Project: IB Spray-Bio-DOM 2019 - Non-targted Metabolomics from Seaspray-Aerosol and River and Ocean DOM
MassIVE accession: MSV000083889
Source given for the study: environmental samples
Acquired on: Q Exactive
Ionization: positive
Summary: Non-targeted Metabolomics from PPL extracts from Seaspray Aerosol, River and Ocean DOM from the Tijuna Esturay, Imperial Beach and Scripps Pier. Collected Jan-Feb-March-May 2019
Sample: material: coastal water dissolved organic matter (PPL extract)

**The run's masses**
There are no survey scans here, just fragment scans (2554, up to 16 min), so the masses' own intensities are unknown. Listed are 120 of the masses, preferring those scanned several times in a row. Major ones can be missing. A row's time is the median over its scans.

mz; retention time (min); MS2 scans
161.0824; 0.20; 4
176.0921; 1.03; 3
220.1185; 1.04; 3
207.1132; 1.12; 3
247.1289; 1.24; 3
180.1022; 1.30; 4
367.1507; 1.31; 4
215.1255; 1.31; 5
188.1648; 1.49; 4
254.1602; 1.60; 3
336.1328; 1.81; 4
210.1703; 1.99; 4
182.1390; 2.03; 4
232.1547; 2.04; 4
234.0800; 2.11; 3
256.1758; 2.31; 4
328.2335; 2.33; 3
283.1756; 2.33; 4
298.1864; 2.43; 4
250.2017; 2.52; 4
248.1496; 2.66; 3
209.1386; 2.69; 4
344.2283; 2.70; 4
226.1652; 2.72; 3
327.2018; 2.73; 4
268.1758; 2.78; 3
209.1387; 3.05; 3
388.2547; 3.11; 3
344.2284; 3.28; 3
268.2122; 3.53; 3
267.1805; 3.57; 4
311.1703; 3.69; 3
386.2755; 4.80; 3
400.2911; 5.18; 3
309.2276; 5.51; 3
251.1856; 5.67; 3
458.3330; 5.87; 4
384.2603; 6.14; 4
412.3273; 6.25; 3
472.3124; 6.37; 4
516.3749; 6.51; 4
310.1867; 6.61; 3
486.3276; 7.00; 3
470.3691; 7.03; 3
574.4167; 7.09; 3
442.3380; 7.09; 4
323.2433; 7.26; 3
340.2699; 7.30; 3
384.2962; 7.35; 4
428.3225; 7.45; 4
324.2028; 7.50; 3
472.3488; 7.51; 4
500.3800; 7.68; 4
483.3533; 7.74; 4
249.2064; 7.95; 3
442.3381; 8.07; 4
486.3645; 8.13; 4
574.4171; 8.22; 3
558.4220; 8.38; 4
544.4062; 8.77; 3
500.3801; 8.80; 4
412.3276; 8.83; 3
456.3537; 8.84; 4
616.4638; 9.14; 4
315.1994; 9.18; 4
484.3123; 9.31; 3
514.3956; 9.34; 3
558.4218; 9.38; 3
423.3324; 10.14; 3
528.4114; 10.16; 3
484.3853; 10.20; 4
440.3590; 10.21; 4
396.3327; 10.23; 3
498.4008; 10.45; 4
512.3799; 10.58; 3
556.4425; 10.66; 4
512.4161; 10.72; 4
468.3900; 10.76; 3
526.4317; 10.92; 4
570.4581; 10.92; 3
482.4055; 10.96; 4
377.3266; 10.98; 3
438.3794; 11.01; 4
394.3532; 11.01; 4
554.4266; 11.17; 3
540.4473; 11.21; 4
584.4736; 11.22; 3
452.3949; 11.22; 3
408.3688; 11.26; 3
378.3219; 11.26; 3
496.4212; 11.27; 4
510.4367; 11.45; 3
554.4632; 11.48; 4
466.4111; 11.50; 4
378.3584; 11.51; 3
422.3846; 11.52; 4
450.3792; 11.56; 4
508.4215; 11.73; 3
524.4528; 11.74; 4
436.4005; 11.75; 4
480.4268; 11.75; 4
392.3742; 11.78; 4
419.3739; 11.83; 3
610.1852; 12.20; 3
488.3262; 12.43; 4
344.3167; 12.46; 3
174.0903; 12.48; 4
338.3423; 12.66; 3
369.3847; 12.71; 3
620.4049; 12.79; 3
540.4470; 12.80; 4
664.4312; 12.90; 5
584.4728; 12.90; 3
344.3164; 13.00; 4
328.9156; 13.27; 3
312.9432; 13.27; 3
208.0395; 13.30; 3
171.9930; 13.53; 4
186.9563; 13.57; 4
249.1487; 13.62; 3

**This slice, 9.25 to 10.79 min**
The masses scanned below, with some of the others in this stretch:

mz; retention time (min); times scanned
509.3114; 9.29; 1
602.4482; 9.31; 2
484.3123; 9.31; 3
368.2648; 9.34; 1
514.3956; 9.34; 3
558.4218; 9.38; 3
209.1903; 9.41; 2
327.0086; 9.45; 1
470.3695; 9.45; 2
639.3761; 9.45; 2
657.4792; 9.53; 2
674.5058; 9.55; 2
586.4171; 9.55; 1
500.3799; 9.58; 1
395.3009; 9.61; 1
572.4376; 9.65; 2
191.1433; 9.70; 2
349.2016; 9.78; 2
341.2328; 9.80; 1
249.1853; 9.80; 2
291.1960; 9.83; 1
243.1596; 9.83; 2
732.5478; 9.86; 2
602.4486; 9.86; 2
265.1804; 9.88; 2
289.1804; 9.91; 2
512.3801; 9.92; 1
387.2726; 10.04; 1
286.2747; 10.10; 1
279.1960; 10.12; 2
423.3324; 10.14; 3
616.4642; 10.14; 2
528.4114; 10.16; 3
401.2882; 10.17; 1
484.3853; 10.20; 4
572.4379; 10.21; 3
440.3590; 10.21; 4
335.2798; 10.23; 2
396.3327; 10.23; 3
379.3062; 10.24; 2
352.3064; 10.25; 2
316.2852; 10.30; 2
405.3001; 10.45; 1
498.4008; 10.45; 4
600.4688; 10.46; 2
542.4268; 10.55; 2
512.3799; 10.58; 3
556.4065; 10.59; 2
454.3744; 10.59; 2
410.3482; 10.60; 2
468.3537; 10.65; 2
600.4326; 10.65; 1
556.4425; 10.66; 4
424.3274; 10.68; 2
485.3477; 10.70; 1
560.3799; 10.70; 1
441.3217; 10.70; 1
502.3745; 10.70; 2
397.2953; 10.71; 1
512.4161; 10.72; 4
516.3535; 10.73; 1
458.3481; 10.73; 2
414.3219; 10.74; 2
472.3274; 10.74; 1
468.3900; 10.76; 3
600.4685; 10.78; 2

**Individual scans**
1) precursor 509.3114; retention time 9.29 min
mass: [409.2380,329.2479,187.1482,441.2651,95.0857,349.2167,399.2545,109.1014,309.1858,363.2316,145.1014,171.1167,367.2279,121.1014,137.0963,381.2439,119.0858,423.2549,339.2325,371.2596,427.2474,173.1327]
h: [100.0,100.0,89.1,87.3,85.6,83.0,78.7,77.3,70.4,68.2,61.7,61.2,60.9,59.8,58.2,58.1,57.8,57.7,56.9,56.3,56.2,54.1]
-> C28H45O8+; most likely C28H44O8 as [M+H]+. No structure assigned.
Peaks:
- m/z 95.0857 C7H11+
- m/z 109.1014 C8H13+
- m/z 119.0858 C9H11+
- m/z 121.1014 C9H13+
- m/z 137.0963 C9H13O+
- m/z 145.1014 C11H13+
- m/z 171.1167 C13H15+
- m/z 173.1327 C13H17+
- m/z 187.1482 C14H19+
- m/z 329.2479 C22H33O2+
- m/z 363.2316 C25H31O2+
- m/z 371.2596 C24H35O3+
- m/z 381.2439 C25H33O3+
- m/z 399.2545 C25H35O4+
- m/z 409.2380 C26H33O4+
- m/z 423.2549 C27H35O4+
- m/z 427.2474 C26H35O5+
- m/z 441.2651 C27H37O5+

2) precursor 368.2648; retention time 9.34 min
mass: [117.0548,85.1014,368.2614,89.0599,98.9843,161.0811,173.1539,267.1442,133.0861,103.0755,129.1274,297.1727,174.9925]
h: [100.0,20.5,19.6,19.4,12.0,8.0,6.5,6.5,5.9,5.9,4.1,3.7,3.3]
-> Likely CCCCCCOCCOCCOCCOCCOCC(=O)OC (C17H34O7, [M+NH4]+). Likely class: Carboxylic acids and derivatives.
Chance of each structure for C17H34O7 [M+NH4]+:
- CCCCCCOCCOCCOCCOCCOCC(=O)OC: 0.73
- something else: 0.27
Peaks:
- m/z 85.1014 C6H13+ (piece *CCCCCC)
- m/z 89.0599 C4H9O2+
- m/z 103.0755 C5H11O2+
- m/z 117.0548 C5H9O3+ (piece *CCOCC(=O)OC)
- m/z 129.1274 C8H17O+ (piece *CCOCCCCCC)
- m/z 161.0811 C7H13O4+ (piece *CCOCCOCC(=O)OC)
- m/z 173.1539 C10H21O2+ (piece *CCOCCOCCCCCC)
- m/z 267.1442 C11H23O7+ (piece *OCCOCCOCCOCCOCC(=O)OC)
- m/z 368.2614 C17H38NO7+ (precursor)

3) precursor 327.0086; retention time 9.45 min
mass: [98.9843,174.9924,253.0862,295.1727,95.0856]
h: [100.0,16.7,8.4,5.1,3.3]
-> Tentative composition C9H19Cl3O4P+.
Chance of each structure for C9H18Cl3O4P [M+H]+:
- Tris(2-chloropropyl) phosphate, CC(Cl)COP(=O)(OCC(C)Cl)OCC(C)Cl: 0.36
- Tris(1-chloro-2-propyl)phosphate, CC(CCl)OP(=O)(OC(C)CCl)OC(C)CCl: 0.17
- bis(1-chloropropan-2-yl) 2-chloropropyl phosphate, CC(Cl)COP(=O)(OC(C)CCl)OC(C)CCl: 0.06
- 1-chloropropan-2-yl bis(2-chloropropyl) phosphate, CC(Cl)COP(=O)(OCC(C)Cl)OC(C)CCl: 0.04
- Tris(3-chloropropyl) phosphate, O=P(OCCCCl)(OCCCCl)OCCCCl: 0.04
- something else: 0.33

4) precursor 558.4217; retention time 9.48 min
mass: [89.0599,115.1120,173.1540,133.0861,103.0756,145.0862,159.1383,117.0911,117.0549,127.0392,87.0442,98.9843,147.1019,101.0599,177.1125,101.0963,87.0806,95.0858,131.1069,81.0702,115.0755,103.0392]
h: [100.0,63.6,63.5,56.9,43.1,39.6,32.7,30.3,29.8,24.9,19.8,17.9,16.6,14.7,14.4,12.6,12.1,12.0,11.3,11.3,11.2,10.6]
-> C27H60NO10+; most likely C27H56O10 as [M+NH4]+. No structure assigned. Likely class: Organooxygen compounds. This scan alone may not settle the call.
Peaks:
- m/z 81.0702 C6H9+
- m/z 87.0442 C4H7O2+
- m/z 87.0806 C5H11O+
- m/z 89.0599 C4H9O2+
- m/z 95.0858 C7H11+
- m/z 101.0599 C5H9O2+
- m/z 101.0963 C6H13O+
- m/z 103.0392 C4H7O3+
- m/z 103.0756 C5H11O2+
- m/z 115.0755 C6H11O2+
- m/z 115.1120 C7H15O+
- m/z 117.0549 C5H9O3+
- m/z 117.0911 C6H13O2+
- m/z 127.0392 C6H7O3+
- m/z 131.1069 C7H15O2+
- m/z 145.0862 C7H13O3+
- m/z 147.1019 C7H15O3+
- m/z 159.1383 C9H19O2+
- m/z 173.1540 C10H21O2+
- m/z 177.1125 C8H17O4+

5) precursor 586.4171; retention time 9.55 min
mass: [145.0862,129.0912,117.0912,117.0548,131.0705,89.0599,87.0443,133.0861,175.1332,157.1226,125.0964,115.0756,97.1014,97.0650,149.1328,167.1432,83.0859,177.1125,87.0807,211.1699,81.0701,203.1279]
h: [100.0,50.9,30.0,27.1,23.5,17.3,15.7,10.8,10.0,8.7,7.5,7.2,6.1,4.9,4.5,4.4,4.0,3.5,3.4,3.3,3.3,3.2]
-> C28H60NO11+; most likely C28H56O11 as [M+NH4]+. No structure assigned.
Peaks:
- m/z 83.0859 C6H11+
- m/z 87.0443 C4H7O2+
- m/z 89.0599 C4H9O2+
- m/z 97.0650 C6H9O+
- m/z 97.1014 C7H13+
- m/z 115.0756 C6H11O2+
- m/z 117.0548 C5H9O3+
- m/z 117.0912 C6H13O2+
- m/z 125.0964 C8H13O+
- m/z 129.0912 C7H13O2+
- m/z 131.0705 C6H11O3+
- m/z 145.0862 C7H13O3+
- m/z 149.1328 C11H17+
- m/z 157.1226 C9H17O2+
- m/z 167.1432 C11H19O+
- m/z 175.1332 C9H19O3+

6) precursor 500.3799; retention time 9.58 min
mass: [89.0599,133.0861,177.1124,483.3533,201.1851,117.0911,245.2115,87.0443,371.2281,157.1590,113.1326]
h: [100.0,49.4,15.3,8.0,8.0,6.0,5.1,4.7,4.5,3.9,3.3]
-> Tentatively CCCCCCCCOCCOCCOCCOCCOCCOCCOCCOCCO (C24H50O9, [M+NH4]+). Likely class: Organooxygen compounds.
Chance of each structure for C24H50O9 [M+NH4]+:
- CCCCCCCCOCCOCCOCCOCCOCCOCCOCCOCCO: 0.64
- something else: 0.36
Peaks:
- m/z 87.0443 C4H7O2+
- m/z 89.0599 C4H9O2+
- m/z 117.0911 C6H13O2+
- m/z 177.1124 C8H17O4+
- m/z 201.1851 C12H25O2+
- m/z 245.2115 C14H29O3+
- m/z 371.2281 C16H35O9+
- m/z 483.3533 C24H51O9+ loss of NH3

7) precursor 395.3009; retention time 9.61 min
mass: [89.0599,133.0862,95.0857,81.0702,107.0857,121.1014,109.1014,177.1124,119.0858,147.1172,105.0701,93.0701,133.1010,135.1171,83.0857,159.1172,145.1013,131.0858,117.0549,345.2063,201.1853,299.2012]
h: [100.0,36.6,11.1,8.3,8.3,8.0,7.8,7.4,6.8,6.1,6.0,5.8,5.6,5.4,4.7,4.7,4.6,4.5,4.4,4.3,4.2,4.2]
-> Candidate ion formulas, none certain: C20H43O7+ 0.74. If right, neutral C20H42O7, [M+H]+. Under C20H43O7+: fragment formulas: 201.1853 C12H25O2+, 177.1124 C8H17O4+, 159.1172 C12H15+, 147.1172 C11H15+, 145.1013 C11H13+, 135.1171 C10H15+, 131.0858 C10H11+, 121.1014 C9H13+, 119.0858 C9H11+, 117.0549 C5H9O3+, 109.1014 C8H13+, 107.0857 C8H11+, 105.0701 C8H9+, 95.0857 C7H11+, 93.0701 C7H9+, 89.0599 C4H9O2+, 83.0857 C6H11+, 81.0702 C6H9+. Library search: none.

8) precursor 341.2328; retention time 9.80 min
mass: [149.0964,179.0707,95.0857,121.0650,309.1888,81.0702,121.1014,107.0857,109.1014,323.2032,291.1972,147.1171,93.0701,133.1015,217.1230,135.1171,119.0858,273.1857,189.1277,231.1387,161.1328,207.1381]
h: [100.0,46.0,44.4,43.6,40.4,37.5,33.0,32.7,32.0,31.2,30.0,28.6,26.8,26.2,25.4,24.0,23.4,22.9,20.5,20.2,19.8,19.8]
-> C19H33O5+; most likely C19H32O5 as [M+H]+. No structure assigned.
Peaks:
- m/z 81.0702 C6H9+
- m/z 93.0701 C7H9+
- m/z 95.0857 C7H11+
- m/z 107.0857 C8H11+
- m/z 109.1014 C8H13+
- m/z 119.0858 C9H11+
- m/z 121.0650 C8H9O+
- m/z 121.1014 C9H13+
- m/z 135.1171 C10H15+
- m/z 147.1171 C11H15+
- m/z 149.0964 C10H13O+
- m/z 161.1328 C12H17+
- m/z 179.0707 C10H11O3+
- m/z 207.1381 C13H19O2+
- m/z 273.1857 C18H25O2+

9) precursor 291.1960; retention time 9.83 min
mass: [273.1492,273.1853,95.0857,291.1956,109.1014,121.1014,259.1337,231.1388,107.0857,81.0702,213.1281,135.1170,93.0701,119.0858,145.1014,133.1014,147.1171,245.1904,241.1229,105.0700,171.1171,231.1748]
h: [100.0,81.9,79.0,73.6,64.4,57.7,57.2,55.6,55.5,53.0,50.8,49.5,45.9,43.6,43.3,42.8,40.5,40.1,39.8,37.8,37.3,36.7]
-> Ion formula C18H27O3+; adduct and structure open.
Peaks:
- m/z 81.0702 C6H9+
- m/z 93.0701 C7H9+
- m/z 95.0857 C7H11+
- m/z 105.0700 C8H9+
- m/z 107.0857 C8H11+
- m/z 109.1014 C8H13+
- m/z 119.0858 C9H11+
- m/z 121.1014 C9H13+
- m/z 135.1170 C10H15+
- m/z 145.1014 C11H13+
- m/z 147.1171 C11H15+
- m/z 171.1171 C13H15+
- m/z 213.1281 C15H17O+
- m/z 231.1388 C15H19O2+ loss of C3H8O
- m/z 231.1748 C16H23O+ loss of C2H4O2
- m/z 245.1904 C17H25O+ loss of CH2O2
- m/z 273.1853 C18H25O2+ loss of H2O
- m/z 291.1956 C18H27O3+ (precursor)

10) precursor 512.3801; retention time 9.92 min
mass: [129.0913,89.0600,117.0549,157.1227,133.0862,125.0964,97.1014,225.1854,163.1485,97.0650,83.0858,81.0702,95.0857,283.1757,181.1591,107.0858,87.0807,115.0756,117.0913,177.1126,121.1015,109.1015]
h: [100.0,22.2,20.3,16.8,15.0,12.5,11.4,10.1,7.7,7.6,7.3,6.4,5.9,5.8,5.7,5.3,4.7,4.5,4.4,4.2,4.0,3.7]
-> Candidate ion formulas, none certain: C25H54NO9+ 0.85. If right, neutral C25H50O9, [M+NH4]+. Under C25H54NO9+: assigned product ions: 283.1757 C12H27O7+, 225.1854 C14H25O2+, 181.1591 C12H21O+, 177.1126 C8H17O4+, 163.1485 C12H19+, 157.1227 C9H17O2+, 129.0913 C7H13O2+, 125.0964 C8H13O+, 121.1015 C9H13+, 117.0913 C6H13O2+, 117.0549 C5H9O3+, 115.0756 C6H11O2+, 107.0858 C8H11+, 97.1014 C7H13+, 97.0650 C6H9O+, 95.0857 C7H11+, 89.0600 C4H9O2+, 87.0807 C5H11O+, 83.0858 C6H11+, 81.0702 C6H9+. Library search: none.

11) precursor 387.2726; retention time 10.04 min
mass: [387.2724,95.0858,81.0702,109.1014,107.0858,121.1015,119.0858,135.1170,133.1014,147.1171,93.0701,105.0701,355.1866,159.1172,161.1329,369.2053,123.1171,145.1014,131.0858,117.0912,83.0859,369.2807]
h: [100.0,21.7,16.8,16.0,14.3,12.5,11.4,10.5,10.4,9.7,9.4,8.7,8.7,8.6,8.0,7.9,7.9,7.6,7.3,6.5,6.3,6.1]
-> Tentative composition C19H40NaO6+. This ion alone may not settle the call.
Peaks:
- m/z 81.0702 C6H9+
- m/z 83.0859 C6H11+
- m/z 93.0701 C7H9+
- m/z 95.0858 C7H11+
- m/z 105.0701 C8H9+
- m/z 107.0858 C8H11+
- m/z 109.1014 C8H13+
- m/z 117.0912 C6H13O2+
- m/z 119.0858 C9H11+
- m/z 121.1015 C9H13+
- m/z 123.1171 C9H15+
- m/z 131.0858 C10H11+
- m/z 135.1170 C10H15+
- m/z 145.1014 C11H13+
- m/z 147.1171 C11H15+
- m/z 159.1172 C12H15+
- m/z 161.1329 C12H17+
- m/z 387.2724 C19H40NaO6+ (precursor)

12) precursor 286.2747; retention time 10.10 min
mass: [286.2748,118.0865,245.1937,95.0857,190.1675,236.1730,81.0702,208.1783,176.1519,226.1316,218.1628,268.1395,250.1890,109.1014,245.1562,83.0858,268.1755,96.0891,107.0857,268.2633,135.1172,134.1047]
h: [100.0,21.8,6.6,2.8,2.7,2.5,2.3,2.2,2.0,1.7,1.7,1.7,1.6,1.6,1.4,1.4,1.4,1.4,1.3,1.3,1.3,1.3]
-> C17H36NO2+; most likely C17H35NO2 as [M+H]+. No structure assigned.
Peaks:
- m/z 81.0702 C6H9+
- m/z 83.0858 C6H11+
- m/z 95.0857 C7H11+
- m/z 107.0857 C8H11+
- m/z 109.1014 C8H13+
- m/z 118.0865 C5H12NO2+
- m/z 135.1172 C10H15+
- m/z 268.2633 C17H34NO+ loss of H2O
- m/z 286.2748 C17H36NO2+ (precursor)

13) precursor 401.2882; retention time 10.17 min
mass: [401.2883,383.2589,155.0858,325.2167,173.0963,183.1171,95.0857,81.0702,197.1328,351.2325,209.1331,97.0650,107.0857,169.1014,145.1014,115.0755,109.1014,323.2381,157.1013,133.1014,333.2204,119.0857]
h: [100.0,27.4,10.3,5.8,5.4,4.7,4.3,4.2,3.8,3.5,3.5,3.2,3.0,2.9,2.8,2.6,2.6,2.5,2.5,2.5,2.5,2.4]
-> Ion formula C20H42NaO6+; adduct and structure open. This ion alone may not settle the call.

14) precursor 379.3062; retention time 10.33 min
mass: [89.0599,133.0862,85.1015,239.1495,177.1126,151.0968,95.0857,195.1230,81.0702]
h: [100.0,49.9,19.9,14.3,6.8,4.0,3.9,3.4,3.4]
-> [M+H]+ of C20H42O6; a weak lead is 2-[2-[2-[2-(2-decoxyethoxy)ethoxy]ethoxy]ethoxy]ethanol, CCCCCCCCCCOCCOCCOCCOCCOCCO or something close to it. Likely class: Organooxygen compounds.
Peaks:
- m/z 85.1015 C6H13+
- m/z 89.0599 C4H9O2+
- m/z 151.0968 C6H15O4+
- m/z 177.1126 C8H17O4+
- m/z 239.1495 C10H23O6+

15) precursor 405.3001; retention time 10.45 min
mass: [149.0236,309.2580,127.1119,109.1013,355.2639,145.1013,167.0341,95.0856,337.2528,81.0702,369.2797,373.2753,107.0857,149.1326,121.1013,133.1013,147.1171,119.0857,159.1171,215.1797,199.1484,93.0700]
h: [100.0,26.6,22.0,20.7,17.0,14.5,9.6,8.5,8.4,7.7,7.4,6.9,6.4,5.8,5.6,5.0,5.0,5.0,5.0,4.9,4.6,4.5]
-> Likely methyl (3alpha)-3-hydroxy-12-oxocholan-24-oate, COC(=O)CCC(C)C1CCC2C3CCC4CC(O)CCC4(C)C3CC(=O)C12C or a close isomer (C25H40O4, [M+H]+). Likely class: Steroids and steroid derivatives.
Peaks:
- m/z 81.0702 C6H9+
- m/z 93.0700 C7H9+
- m/z 95.0856 C7H11+
- m/z 107.0857 C8H11+
- m/z 109.1013 C8H13+
- m/z 119.0857 C9H11+
- m/z 121.1013 C9H13+
- m/z 127.1119 C8H15O+
- m/z 145.1013 C11H13+
- m/z 147.1171 C11H15+
- m/z 149.0236 C8H5O3+
- m/z 149.1326 C11H17+
- m/z 159.1171 C12H15+
- m/z 167.0341 C8H7O4+
- m/z 199.1484 C15H19+
- m/z 215.1797 C16H23+
- m/z 309.2580 C23H33+
- m/z 337.2528 C24H33O+
- m/z 355.2639 C24H35O2+
- m/z 369.2797 C25H37O2+ loss of 2 H2O
- m/z 373.2753 C24H37O3+ loss of CH4O

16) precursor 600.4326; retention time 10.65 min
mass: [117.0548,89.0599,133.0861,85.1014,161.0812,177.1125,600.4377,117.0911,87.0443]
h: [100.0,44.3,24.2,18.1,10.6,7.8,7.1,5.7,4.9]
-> [M+NH4]+ of C29H58O11; a weak lead is CCCCCCCCCCOCCOCCOCCOCCOCCOCCOCCOCCOCC(=O)OC or something close to it. Likely class: Carboxylic acids and derivatives.
Peaks:
- m/z 85.1014 C6H13+
- m/z 87.0443 C4H7O2+
- m/z 89.0599 C4H9O2+
- m/z 117.0548 C5H9O3+
- m/z 117.0911 C6H13O2+
- m/z 161.0812 C7H13O4+
- m/z 177.1125 C8H17O4+
- m/z 600.4377 C29H62NO11+ (precursor)

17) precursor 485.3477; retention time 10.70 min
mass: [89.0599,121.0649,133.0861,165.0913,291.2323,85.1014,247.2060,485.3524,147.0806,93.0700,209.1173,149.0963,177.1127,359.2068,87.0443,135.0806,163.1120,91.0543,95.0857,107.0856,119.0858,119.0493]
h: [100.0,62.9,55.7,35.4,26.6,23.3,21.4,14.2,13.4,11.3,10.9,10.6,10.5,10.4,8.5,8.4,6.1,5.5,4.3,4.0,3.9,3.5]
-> Ion formula C27H49O7+; adduct and structure open. Likely class: Benzene and substituted derivatives.
Peaks:
- m/z 85.1014 C6H13+
- m/z 87.0443 C4H7O2+
- m/z 91.0543 C7H7+
- m/z 93.0700 C7H9+
- m/z 95.0857 C7H11+
- m/z 107.0856 C8H11+
- m/z 121.0649 C8H9O+
- m/z 135.0806 C9H11O+
- m/z 147.0806 C10H11O+
- m/z 149.0963 C10H13O+
- m/z 163.1120 C11H15O+
- m/z 165.0913 C10H13O2+
- m/z 209.1173 C12H17O3+
- m/z 247.2060 C17H27O+
- m/z 291.2323 C19H31O2+
- m/z 359.2068 C18H31O7+
- m/z 485.3524 C27H49O7+ (precursor)

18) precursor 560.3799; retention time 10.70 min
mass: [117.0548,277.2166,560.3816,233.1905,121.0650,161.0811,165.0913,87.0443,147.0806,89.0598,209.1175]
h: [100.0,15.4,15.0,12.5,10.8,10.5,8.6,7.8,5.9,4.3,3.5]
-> C29H54NO9+; most likely C29H50O9 as [M+NH4]+. No structure assigned.
Chance of each structure for C29H50O9 [M+NH4]+:
- COC(=O)COCCOCCOCCOCCOCCOCCOc1ccc(C(C)(C)CC(C)(C)C)cc1 (in silico): 0.22
- CCCCCCCCc1ccc(OCCOCCOCCOCCOCCOCCOCC(=O)OC)cc1: 0.04
- something else: 0.74
Peaks:
- m/z 87.0443 C4H7O2+
- m/z 89.0598 C4H9O2+
- m/z 117.0548 C5H9O3+
- m/z 121.0650 C8H9O+
- m/z 147.0806 C10H11O+
- m/z 161.0811 C7H13O4+
- m/z 165.0913 C10H13O2+
- m/z 233.1905 C16H25O+
- m/z 277.2166 C18H29O2+
- m/z 560.3816 C29H54NO9+ (precursor)

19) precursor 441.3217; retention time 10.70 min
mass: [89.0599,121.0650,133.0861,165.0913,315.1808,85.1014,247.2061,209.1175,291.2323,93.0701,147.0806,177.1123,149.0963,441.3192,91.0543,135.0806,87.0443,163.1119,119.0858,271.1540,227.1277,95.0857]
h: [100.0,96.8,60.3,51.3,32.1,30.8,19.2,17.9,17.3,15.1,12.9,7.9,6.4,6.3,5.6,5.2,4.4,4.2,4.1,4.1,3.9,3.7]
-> Ion formula C25H45O6+; adduct and structure open.
Peaks:
- m/z 85.1014 C6H13+
- m/z 87.0443 C4H7O2+
- m/z 91.0543 C7H7+
- m/z 93.0701 C7H9+
- m/z 119.0858 C9H11+
- m/z 121.0650 C8H9O+
- m/z 135.0806 C9H11O+
- m/z 147.0806 C10H11O+
- m/z 149.0963 C10H13O+
- m/z 163.1119 C11H15O+
- m/z 165.0913 C10H13O2+
- m/z 209.1175 C12H17O3+
- m/z 247.2061 C17H27O+
- m/z 271.1540 C14H23O5+
- m/z 291.2323 C19H31O2+
- m/z 315.1808 C16H27O6+
- m/z 441.3192 C25H45O6+ (precursor)

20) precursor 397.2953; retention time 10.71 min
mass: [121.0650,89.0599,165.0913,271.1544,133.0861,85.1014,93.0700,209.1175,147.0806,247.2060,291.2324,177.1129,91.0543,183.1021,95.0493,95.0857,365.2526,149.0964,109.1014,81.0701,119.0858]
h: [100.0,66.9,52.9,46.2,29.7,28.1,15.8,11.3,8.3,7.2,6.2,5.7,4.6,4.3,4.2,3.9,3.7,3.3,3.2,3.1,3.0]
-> Ion formula C23H41O5+; adduct and structure open.
Peaks:
- m/z 85.1014 C6H13+
- m/z 91.0543 C7H7+
- m/z 93.0700 C7H9+
- m/z 95.0493 C6H7O+
- m/z 121.0650 C8H9O+
- m/z 147.0806 C10H11O+
- m/z 165.0913 C10H13O2+
- m/z 183.1021 C10H15O3+
- m/z 209.1175 C12H17O3+
- m/z 247.2060 C17H27O+
- m/z 271.1544 C14H23O5+
- m/z 291.2324 C19H31O2+

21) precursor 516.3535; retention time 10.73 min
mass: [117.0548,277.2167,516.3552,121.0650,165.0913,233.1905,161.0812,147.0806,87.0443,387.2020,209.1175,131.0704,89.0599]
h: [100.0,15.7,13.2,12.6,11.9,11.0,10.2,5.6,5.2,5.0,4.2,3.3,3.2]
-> C27H50NO8+; most likely C27H46O8 as [M+NH4]+. No structure assigned.
Chance of each structure for C27H46O8 [M+NH4]+:
- COC(=O)COCCOCCOCCOCCOCCOc1ccc(C(C)(C)CC(C)(C)C)cc1 (in silico): 0.23
- something else: 0.77
Peaks:
- m/z 87.0443 C4H7O2+
- m/z 117.0548 C5H9O3+
- m/z 121.0650 C8H9O+
- m/z 147.0806 C10H11O+
- m/z 161.0812 C7H13O4+
- m/z 165.0913 C10H13O2+
- m/z 209.1175 C12H17O3+
- m/z 233.1905 C16H25O+
- m/z 277.2167 C18H29O2+
- m/z 387.2020 C19H31O8+
- m/z 516.3552 C27H50NO8+ (precursor)

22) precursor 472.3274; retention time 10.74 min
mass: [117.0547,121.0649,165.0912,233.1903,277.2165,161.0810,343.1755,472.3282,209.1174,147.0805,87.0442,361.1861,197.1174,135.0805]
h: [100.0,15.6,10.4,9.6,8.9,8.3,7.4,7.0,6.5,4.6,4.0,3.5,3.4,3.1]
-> C25H46NO7+; most likely C25H42O7 as [M+NH4]+. No structure assigned. Likely class: Benzene and substituted derivatives.
Chance of each structure for C25H42O7 [M+NH4]+:
- COC(=O)COCCOCCOCCOCCOc1ccc(C(C)(C)CC(C)(C)C)cc1 (in silico): 0.21
- CCCCCCCCc1ccc(OCCOCCOCCOCCOCC(=O)OC)cc1: 0.04
- something else: 0.75
Peaks:
- m/z 117.0547 C5H9O3+
- m/z 121.0649 C8H9O+
- m/z 147.0805 C10H11O+
- m/z 161.0810 C7H13O4+
- m/z 165.0912 C10H13O2+
- m/z 209.1174 C12H17O3+
- m/z 233.1903 C16H25O+
- m/z 277.2165 C18H29O2+
- m/z 343.1755 C17H27O7+
- m/z 472.3282 C25H46NO7+ (precursor)

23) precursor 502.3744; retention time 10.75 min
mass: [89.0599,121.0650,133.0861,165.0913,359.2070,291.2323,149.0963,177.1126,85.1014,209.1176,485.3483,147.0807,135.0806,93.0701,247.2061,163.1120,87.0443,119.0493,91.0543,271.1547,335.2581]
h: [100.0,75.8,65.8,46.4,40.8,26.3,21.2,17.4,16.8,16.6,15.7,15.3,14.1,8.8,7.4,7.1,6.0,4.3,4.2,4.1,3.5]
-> Ion formula C27H52NO7+; adduct and structure open.
Peaks:
- m/z 85.1014 C6H13+
- m/z 87.0443 C4H7O2+
- m/z 91.0543 C7H7+
- m/z 93.0701 C7H9+
- m/z 119.0493 C8H7O+
- m/z 121.0650 C8H9O+
- m/z 135.0806 C9H11O+
- m/z 147.0807 C10H11O+
- m/z 149.0963 C10H13O+
- m/z 163.1120 C11H15O+
- m/z 165.0913 C10H13O2+
- m/z 209.1176 C12H17O3+
- m/z 247.2061 C17H27O+
- m/z 271.1547 C14H23O5+
- m/z 359.2070 C18H31O7+
- m/z 485.3483 C27H49O7+ loss of NH3

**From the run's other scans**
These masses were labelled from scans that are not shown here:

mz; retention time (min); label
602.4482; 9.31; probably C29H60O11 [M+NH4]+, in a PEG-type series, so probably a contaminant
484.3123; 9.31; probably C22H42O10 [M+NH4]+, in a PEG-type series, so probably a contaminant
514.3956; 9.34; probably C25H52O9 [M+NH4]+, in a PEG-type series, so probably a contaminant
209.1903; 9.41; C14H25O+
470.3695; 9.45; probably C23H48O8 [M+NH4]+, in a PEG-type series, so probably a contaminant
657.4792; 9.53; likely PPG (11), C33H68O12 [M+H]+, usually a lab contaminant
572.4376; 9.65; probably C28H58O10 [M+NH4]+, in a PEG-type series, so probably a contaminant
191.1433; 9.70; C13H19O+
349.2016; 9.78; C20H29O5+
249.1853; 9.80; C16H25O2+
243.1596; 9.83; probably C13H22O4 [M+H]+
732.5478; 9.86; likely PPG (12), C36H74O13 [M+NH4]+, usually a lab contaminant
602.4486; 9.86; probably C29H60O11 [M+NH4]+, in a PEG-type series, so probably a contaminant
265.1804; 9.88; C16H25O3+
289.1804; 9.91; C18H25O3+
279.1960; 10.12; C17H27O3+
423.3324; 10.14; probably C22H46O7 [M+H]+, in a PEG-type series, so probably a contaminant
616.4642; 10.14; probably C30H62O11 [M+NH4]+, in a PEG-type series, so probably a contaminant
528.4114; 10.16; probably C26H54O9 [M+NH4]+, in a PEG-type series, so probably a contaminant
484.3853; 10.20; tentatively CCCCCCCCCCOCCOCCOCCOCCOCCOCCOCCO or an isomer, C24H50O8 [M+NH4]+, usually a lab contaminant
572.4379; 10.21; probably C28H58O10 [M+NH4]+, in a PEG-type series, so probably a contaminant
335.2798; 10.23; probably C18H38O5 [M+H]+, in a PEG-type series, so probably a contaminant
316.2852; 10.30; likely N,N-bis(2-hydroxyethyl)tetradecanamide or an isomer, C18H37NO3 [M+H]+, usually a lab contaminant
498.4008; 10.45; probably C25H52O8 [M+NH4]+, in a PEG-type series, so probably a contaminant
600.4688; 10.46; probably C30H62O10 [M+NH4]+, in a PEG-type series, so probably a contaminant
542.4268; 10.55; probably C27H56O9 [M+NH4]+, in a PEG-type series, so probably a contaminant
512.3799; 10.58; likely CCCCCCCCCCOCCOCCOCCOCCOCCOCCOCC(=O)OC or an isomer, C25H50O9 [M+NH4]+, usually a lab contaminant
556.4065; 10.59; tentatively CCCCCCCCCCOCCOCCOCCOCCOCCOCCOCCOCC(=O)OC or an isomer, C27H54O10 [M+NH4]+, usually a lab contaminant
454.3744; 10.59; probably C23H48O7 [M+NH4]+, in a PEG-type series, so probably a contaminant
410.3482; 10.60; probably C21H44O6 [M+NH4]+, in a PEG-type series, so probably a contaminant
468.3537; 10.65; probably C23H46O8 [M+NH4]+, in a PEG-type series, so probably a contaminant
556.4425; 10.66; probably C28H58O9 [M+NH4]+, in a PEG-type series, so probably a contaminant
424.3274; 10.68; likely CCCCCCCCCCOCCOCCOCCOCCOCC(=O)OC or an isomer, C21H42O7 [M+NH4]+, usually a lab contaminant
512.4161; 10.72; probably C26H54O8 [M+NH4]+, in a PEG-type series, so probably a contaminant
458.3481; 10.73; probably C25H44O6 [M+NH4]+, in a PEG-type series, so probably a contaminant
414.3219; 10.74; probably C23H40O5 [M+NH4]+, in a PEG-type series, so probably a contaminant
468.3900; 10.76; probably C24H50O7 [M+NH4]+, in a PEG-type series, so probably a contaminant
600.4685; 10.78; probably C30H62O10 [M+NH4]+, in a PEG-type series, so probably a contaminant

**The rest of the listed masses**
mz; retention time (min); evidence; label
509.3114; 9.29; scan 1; probably C28H44O8 [M+H]+
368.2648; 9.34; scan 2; likely CCCCCCOCCOCCOCCOCCOCC(=O)OC, C17H34O7 [M+NH4]+, usually a lab contaminant
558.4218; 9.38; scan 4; probably C27H56O10 [M+NH4]+, in a PEG-type series, so probably a contaminant
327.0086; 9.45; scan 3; tentatively C9H19Cl3O4P+
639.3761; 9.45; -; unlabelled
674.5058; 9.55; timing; probably [M+NH4]+ of the molecule that gives 657.4792 (likely PPG (11)), usually a lab contaminant
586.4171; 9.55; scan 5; probably C28H56O11 [M+NH4]+
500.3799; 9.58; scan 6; tentatively CCCCCCCCOCCOCCOCCOCCOCCOCCOCCOCCO, C24H50O9 [M+NH4]+, usually a lab contaminant
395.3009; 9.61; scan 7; unlabelled
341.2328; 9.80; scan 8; probably C19H32O5 [M+H]+
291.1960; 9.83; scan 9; C18H27O3+
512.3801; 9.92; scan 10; unlabelled
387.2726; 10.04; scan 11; tentatively C19H40NaO6+
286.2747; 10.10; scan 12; probably C17H35NO2 [M+H]+
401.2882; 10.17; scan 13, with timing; probably [M+Na]+ of the molecule that gives 379.3062 (C20H42O6), usually a lab contaminant
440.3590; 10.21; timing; probably [M+NH4]+ of the molecule that gives 423.3324 (C22H46O7), in a PEG-type series, so probably a contaminant
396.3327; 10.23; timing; probably [M+NH4]+ of the molecule that gives 379.3062 (C20H42O6), usually a lab contaminant
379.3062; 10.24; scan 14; tentatively 2-[2-[2-[2-(2-decoxyethoxy)ethoxy]ethoxy]ethoxy]ethanol or an isomer, C20H42O6 [M+H]+, usually a lab contaminant
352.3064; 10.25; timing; probably [M+NH4]+ of the molecule that gives 335.2798 (C18H38O5), in a PEG-type series, so probably a contaminant
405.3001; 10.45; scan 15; likely methyl (3alpha)-3-hydroxy-12-oxocholan-24-oate or an isomer, C25H40O4 [M+H]+
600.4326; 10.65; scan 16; tentatively CCCCCCCCCCOCCOCCOCCOCCOCCOCCOCCOCCOCC(=O)OC or an isomer, C29H58O11 [M+NH4]+, usually a lab contaminant
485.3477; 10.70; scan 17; C27H49O7+
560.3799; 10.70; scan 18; probably C29H50O9 [M+NH4]+, in a PEG-type series, so probably a contaminant
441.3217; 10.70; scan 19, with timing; probably [M+H]+ of the molecule that gives 458.3481 (C25H44O6), in a PEG-type series, so probably a contaminant
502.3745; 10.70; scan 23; C27H52NO7+, in a PEG-type series, so probably a contaminant
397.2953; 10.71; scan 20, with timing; probably [M+H]+ of the molecule that gives 414.3219 (C23H40O5), in a PEG-type series, so probably a contaminant
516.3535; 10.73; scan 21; probably C27H46O8 [M+NH4]+, in a PEG-type series, so probably a contaminant
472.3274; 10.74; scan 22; probably C25H42O7 [M+NH4]+, in a PEG-type series, so probably a contaminant

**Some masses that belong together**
- At 9.53 min, 2 masses probably come from one molecule, likely PPG (11) (C33H68O12), usually a lab contaminant: 657.4792 [M+H]+ and 674.5058 [M+NH4]+.
- At 10.14 min, 2 masses probably come from one molecule, C22H46O7, in a PEG-type series, so probably a contaminant: 423.3324 [M+H]+ and 440.3590 [M+NH4]+.
- At 10.23 min, 2 masses probably come from one molecule, C18H38O5, in a PEG-type series, so probably a contaminant: 335.2798 [M+H]+ and 352.3064 [M+NH4]+.
- At 10.24 min, 3 masses probably come from one molecule, tentatively 2-[2-[2-[2-(2-decoxyethoxy)ethoxy]ethoxy]ethoxy]ethanol or an isomer (C20H42O6), usually a lab contaminant: 379.3062 [M+H]+, 401.2882 [M+Na]+ and 396.3327 [M+NH4]+.
- At 10.73 min, 2 masses probably come from one molecule, C25H44O6, in a PEG-type series, so probably a contaminant: 458.3481 [M+NH4]+ and 441.3217 [M+H]+.
- At 10.74 min, 2 masses probably come from one molecule, C23H40O5, in a PEG-type series, so probably a contaminant: 414.3219 [M+NH4]+ and 397.2953 [M+H]+.